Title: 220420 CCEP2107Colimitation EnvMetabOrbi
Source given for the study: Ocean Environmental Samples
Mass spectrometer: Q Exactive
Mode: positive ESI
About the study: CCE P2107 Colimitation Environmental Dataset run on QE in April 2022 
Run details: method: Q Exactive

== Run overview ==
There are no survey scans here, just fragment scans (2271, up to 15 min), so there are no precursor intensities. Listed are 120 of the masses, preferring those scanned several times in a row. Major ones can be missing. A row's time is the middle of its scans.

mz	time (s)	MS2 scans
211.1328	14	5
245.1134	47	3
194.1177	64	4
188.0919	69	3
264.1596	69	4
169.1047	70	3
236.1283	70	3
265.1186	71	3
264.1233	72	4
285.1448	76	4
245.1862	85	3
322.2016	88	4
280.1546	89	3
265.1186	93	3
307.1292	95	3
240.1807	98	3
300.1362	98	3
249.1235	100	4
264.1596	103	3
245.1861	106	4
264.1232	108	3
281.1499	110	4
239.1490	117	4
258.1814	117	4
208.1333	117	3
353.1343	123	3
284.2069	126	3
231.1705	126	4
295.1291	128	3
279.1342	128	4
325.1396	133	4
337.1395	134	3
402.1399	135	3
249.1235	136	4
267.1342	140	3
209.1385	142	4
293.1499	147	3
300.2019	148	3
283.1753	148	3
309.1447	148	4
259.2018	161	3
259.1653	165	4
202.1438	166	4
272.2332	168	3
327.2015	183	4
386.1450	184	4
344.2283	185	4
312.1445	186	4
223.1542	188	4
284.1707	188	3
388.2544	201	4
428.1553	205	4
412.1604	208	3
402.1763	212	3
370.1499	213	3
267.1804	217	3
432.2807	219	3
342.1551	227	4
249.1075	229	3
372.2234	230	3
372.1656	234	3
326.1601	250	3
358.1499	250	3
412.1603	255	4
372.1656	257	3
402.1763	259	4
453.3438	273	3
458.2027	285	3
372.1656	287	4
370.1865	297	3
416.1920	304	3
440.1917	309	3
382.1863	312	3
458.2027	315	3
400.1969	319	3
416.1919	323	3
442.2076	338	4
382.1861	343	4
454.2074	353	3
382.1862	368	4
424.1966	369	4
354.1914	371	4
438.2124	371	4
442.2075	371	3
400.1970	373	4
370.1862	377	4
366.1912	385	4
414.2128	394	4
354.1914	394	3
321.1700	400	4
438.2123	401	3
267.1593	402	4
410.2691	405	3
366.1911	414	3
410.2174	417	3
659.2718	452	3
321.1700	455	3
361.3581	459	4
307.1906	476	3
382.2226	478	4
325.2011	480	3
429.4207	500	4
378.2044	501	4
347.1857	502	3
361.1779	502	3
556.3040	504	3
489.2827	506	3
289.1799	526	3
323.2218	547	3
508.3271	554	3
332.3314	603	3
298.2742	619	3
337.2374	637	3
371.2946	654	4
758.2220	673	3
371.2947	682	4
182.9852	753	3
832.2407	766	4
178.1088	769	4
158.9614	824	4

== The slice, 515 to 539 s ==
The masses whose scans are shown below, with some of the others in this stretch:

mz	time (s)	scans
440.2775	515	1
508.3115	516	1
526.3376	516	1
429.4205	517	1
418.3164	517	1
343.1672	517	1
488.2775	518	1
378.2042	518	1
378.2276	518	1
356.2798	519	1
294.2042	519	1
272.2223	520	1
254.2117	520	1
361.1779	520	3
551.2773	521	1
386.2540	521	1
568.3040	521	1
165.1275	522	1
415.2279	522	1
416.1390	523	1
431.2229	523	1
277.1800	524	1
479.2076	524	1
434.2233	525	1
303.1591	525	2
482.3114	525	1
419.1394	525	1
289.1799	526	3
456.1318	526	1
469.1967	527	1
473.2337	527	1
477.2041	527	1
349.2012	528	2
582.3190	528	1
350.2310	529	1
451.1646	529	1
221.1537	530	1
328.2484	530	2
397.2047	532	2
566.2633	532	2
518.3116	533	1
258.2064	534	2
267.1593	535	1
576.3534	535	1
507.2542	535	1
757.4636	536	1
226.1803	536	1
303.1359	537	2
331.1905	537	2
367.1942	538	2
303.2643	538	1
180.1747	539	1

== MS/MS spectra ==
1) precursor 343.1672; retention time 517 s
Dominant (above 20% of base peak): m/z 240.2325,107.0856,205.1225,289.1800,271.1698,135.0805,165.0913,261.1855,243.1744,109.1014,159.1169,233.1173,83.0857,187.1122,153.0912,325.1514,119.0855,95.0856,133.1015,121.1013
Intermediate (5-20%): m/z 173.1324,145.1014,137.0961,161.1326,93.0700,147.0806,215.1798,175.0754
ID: Fragments with one fitting formula: 165.0913 C10H13O2+, 159.1169 C12H15+, 135.0805 C9H11O+, 109.1014 C8H13+, 107.0856 C8H11+.

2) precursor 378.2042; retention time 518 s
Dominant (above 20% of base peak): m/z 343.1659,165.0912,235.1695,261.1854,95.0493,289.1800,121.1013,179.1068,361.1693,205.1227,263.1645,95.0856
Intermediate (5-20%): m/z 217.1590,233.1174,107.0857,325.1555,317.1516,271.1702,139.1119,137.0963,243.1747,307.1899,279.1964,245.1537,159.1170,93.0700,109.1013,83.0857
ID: Best ion formula, uncertain: C18H33ClNO5+.

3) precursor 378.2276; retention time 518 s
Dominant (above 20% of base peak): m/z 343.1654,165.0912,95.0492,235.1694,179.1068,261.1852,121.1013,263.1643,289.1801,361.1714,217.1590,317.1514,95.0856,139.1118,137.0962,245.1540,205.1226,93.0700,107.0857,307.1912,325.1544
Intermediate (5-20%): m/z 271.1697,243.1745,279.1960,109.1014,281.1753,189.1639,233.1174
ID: Ion formula C21H32NO5+; adduct and structure open.

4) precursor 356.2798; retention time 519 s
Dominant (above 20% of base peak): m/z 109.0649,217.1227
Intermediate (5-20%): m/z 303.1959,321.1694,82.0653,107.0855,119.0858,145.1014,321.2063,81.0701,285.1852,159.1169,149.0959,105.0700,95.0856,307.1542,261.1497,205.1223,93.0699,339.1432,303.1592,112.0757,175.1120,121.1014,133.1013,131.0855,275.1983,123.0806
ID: Fragments: 159.1169 C12H15+, 145.1014 C11H13+, 119.0858 C9H11+, 109.0649 C7H9O+, 107.0855 C8H11+, 81.0701 C6H9+. C20H38NO4+; most likely C20H34O4 as [M+NH4]+. No structure assigned.

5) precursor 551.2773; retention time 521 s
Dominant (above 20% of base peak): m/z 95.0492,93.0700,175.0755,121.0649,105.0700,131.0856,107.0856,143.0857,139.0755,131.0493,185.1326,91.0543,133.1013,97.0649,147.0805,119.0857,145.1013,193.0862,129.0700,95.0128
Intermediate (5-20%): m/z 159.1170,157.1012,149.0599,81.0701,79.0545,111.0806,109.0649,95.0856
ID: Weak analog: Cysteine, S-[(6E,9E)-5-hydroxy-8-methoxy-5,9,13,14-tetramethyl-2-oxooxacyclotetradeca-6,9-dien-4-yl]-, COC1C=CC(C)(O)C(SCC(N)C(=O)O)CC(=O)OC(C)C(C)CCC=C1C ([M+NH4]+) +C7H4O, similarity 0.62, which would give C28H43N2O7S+. Ranked ion formulas (unconfirmed): C29H44O8P+, score 0.37. Fragments with one fitting formula: 131.0856 C10H11+, 121.0649 C8H9O+, 105.0700 C8H9+, 95.0492 C6H7O+, 93.0700 C7H9+.

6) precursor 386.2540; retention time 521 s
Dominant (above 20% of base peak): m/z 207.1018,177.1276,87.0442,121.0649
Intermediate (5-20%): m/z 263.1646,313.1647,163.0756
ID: Peaks explained: 207.1018 C12H15O3+, 177.1276 C12H17O+, 87.0442 C4H7O2+. Likely Cc1cc(CCC(=O)OCCOCCOCCO)cc(C(C)(C)C)c1O (C20H32O6, [M+NH4]+).
Structure candidates for C20H32O6 [M+NH4]+, most likely first:
  0.80 Cc1cc(CCC(=O)OCCOCCOCCO)cc(C(C)(C)C)c1O
  0.20 other

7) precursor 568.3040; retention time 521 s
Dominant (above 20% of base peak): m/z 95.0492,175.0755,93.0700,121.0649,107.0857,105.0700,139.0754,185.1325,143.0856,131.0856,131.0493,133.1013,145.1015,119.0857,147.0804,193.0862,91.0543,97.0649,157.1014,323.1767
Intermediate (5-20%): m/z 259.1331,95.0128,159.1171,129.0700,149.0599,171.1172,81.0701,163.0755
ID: Ranked ion formulas (unconfirmed): C29H47NO8P+, score 0.53. If C29H47NO8P+: fragments: 175.0755 C11H11O2+, 121.0649 C8H9O+, 107.0857 C8H11+, 105.0700 C8H9+, 95.0492 C6H7O+, 93.0700 C7H9+.

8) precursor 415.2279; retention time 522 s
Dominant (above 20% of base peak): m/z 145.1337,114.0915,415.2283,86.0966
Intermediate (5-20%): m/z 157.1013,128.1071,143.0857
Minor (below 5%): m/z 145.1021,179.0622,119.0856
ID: Fragments with one fitting formula: 157.1013 C12H13+, 145.1337 C7H17N2O+, 128.1071 C7H14NO+, 114.0915 C6H12NO+, 86.0966 C5H12N+. Possible markers: 86.0966 (leucine or isoleucine immonium).

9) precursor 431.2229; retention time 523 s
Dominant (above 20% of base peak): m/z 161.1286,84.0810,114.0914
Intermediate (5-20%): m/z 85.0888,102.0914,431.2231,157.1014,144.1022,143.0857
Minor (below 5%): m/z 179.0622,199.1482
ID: Ranked ion formulas (unconfirmed): C22H37Cl2N2O2+, score 0.09. Fragments with one fitting formula: 161.1286 C7H17N2O2+, 157.1014 C12H13+, 114.0914 C6H12NO+, 102.0914 C5H12NO+, 84.0810 C5H10N+. Possible markers: 84.0810 (lysine or pipecolate immonium).

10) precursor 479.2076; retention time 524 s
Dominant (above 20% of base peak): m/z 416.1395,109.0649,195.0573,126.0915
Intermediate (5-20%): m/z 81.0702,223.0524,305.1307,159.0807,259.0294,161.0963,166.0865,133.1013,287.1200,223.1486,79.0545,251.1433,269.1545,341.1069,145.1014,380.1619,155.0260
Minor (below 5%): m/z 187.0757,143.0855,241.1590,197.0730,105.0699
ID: Fragments with one fitting formula: 166.0865 C9H12NO2+, 133.1013 C10H13+, 126.0915 C7H12NO+, 109.0649 C7H9O+, 81.0702 C6H9+.

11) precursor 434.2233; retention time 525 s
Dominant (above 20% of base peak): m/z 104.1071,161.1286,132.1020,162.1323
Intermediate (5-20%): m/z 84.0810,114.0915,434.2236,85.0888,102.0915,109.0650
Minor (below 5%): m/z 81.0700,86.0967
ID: Fragments with one fitting formula: 161.1286 C7H17N2O2+, 132.1020 C6H14NO2+, 114.0915 C6H12NO+, 104.1071 C5H14NO+, 84.0810 C5H10N+. Possible markers: 104.1071 (choline).

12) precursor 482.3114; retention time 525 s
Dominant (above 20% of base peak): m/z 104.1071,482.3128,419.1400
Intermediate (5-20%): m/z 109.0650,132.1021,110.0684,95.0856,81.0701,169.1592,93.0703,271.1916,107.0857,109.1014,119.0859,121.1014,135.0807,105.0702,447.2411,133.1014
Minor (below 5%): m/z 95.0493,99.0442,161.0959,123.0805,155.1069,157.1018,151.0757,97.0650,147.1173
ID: Best ion formula, uncertain: C26H44NO7+.

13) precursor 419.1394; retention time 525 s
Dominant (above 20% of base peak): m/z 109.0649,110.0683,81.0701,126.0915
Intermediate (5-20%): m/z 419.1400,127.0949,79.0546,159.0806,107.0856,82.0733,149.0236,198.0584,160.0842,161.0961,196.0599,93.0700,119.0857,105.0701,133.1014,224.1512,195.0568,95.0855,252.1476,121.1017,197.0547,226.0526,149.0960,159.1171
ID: Fragments with one fitting formula: 126.0915 C7H12NO+, 109.0649 C7H9O+, 107.0856 C8H11+, 81.0701 C6H9+, 79.0546 C6H7+.

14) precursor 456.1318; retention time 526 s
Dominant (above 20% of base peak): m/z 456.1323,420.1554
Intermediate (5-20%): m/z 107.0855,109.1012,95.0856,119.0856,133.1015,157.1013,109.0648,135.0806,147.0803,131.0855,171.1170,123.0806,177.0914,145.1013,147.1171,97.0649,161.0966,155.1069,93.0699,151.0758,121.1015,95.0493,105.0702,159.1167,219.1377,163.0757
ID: C20H29Cl2NNaO5+; most likely C20H29Cl2NO5 as [M+Na]+. No structure assigned.

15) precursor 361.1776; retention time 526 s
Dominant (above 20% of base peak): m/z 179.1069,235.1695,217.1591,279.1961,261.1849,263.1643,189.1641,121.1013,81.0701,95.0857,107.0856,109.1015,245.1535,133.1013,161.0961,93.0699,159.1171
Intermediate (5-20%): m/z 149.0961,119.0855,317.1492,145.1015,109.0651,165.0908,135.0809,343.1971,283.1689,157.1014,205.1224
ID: Ranked ion formulas (unconfirmed): C17H30O6P+, score 0.72; C22H26NaO3+, score 0.10. Top candidate: [M+H]+ of C17H29O6P. If C17H30O6P+: assigned product ions: 279.1961 C17H27O3+, 263.1643 C16H23O3+, 261.1849 C17H25O2+, 235.1695 C15H23O2+, 217.1591 C15H21O+, 179.1069 C11H15O2+.

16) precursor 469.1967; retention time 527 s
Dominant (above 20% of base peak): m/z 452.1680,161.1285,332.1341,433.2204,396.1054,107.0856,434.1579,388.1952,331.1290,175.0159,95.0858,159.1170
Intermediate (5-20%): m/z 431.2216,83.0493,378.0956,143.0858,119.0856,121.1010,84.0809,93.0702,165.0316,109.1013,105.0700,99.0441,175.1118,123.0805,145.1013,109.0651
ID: Mass differences fit HCl to 433.2204. Fragments with one fitting formula: 161.1285 C7H17N2O2+, 159.1170 C12H15+, 107.0856 C8H11+, 95.0858 C7H11+, 83.0493 C5H7O+.

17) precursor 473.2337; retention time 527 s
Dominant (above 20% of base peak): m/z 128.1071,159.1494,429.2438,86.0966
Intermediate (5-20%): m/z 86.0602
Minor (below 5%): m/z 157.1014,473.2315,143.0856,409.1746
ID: Ranked ion formulas (unconfirmed): C18H37N2O12+, score 0.09. Mass differences fit CO2 to 429.2438. Fragments with one fitting formula: 159.1494 C8H19N2O+, 128.1071 C7H14NO+, 86.0966 C5H12N+, 86.0602 C4H8NO+. Possible markers: 86.0966 (leucine or isoleucine immonium).

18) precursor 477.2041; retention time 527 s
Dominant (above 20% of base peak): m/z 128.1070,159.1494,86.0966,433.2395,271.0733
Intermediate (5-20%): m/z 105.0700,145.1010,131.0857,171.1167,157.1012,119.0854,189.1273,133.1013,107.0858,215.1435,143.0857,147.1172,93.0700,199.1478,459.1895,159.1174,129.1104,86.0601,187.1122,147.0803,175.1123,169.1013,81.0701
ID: Fragments with one fitting formula: 159.1494 C8H19N2O+, 145.1010 C11H13+, 128.1070 C7H14NO+, 105.0700 C8H9+, 86.0966 C5H12N+. Possible markers: 86.0966 (leucine or isoleucine immonium).

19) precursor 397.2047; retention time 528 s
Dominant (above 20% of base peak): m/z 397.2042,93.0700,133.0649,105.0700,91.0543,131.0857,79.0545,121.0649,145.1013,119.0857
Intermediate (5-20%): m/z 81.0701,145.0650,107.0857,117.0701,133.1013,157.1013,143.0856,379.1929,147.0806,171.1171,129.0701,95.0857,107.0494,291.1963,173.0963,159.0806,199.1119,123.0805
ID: Ranked ion formulas (unconfirmed): C21H33O5S+, score 0.24; C24H30ClN2O+, score 0.16. Fragments with one fitting formula: 131.0857 C10H11+, 105.0700 C8H9+, 93.0700 C7H9+, 91.0543 C7H7+, 79.0545 C6H7+. Possible markers: 91.0543 (benzyl or tropylium).

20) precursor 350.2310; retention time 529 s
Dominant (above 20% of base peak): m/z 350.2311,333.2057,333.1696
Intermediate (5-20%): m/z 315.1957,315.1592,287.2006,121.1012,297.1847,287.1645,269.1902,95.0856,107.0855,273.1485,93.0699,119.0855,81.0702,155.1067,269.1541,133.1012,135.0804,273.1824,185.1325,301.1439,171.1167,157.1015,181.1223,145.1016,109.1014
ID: Ion formula C18H33NNaO4+; adduct and structure open. This ion alone may not settle the call.

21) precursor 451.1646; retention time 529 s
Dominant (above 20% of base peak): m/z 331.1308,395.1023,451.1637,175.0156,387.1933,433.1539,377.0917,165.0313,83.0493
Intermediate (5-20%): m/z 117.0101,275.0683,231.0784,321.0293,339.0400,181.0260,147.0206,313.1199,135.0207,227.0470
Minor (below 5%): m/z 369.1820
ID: Best ion formula, uncertain: C19H33O8P2+.

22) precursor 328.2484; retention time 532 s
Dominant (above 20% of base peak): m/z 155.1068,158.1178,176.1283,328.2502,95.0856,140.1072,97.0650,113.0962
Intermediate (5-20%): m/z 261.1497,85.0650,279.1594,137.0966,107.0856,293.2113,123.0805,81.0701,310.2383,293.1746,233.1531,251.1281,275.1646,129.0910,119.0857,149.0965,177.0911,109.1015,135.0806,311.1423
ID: [M+H]+ of C18H33NO4; probably CC(C)CC1NC(=O)CCCCCCCC(C)OC(=O)CC1O or a near isomer.

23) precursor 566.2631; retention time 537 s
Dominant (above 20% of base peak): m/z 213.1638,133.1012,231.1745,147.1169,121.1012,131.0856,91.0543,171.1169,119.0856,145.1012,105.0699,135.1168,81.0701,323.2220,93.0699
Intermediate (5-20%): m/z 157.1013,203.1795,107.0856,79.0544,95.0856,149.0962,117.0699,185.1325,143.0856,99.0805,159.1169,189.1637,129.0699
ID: Tentatively the lipid SQMG 16:4 (C25H40O11S, [M+NH4]+).

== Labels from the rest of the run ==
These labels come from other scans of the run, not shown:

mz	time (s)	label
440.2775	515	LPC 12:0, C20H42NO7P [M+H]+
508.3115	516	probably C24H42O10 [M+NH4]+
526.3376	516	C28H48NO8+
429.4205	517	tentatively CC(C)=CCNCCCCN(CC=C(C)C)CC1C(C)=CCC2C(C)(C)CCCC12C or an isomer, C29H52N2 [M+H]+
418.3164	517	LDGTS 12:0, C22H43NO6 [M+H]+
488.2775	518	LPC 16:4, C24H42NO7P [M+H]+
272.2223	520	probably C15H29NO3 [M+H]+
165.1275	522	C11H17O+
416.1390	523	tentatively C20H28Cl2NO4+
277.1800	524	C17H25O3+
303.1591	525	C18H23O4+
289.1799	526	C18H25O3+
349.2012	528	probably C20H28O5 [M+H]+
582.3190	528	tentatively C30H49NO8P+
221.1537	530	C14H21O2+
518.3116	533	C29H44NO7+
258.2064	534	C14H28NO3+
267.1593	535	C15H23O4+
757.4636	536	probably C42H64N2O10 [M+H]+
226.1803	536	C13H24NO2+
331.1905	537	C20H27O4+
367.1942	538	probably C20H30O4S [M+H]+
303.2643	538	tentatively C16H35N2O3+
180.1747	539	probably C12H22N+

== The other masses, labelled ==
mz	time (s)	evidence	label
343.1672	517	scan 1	not assigned
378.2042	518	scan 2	tentatively C18H33ClNO5+
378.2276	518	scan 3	C21H32NO5+
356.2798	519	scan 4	probably C20H34O4 [M+NH4]+
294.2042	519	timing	probably [M+Na]+ of the molecule that gives 272.2223 (C15H29NO3)
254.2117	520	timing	probably [M+H-H2O]+ of the molecule that gives 272.2223 (C15H29NO3)
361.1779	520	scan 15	not assigned
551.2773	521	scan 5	not assigned
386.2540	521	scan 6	likely Cc1cc(CCC(=O)OCCOCCOCCO)cc(C(C)(C)C)c1O, C20H32O6 [M+NH4]+, usually a lab contaminant
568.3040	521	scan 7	not assigned
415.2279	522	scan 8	not assigned
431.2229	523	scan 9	not assigned
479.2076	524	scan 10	not assigned
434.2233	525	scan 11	not assigned
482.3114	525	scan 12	tentatively C26H44NO7+
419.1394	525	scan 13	not assigned
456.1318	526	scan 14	probably C20H29Cl2NO5 [M+Na]+
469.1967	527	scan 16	not assigned
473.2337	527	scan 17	not assigned
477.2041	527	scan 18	not assigned
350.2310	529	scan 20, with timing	probably [M+Na]+ of the molecule that gives 328.2484 (likely CC(C)CC1NC(=O)CCCCCCCC(C)OC(=O)CC1O or an isomer)
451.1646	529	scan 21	tentatively C19H33O8P2+
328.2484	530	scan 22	likely CC(C)CC1NC(=O)CCCCCCCC(C)OC(=O)CC1O or an isomer, C18H33NO4 [M+H]+
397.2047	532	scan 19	not assigned
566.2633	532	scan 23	tentatively SQMG 16:4, C25H40O11S [M+NH4]+
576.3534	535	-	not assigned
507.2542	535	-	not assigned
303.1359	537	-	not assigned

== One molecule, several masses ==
- At 520 s, 3 masses probably come from one molecule, C15H29NO3: 272.2223 [M+H]+, 294.2042 [M+Na]+ and 254.2117 [M+H-H2O]+.
- At 530 s, 2 masses probably come from one molecule, likely CC(C)CC1NC(=O)CCCCCCCC(C)OC(=O)CC1O or an isomer (C18H33NO4): 328.2484 [M+H]+ and 350.2310 [M+Na]+.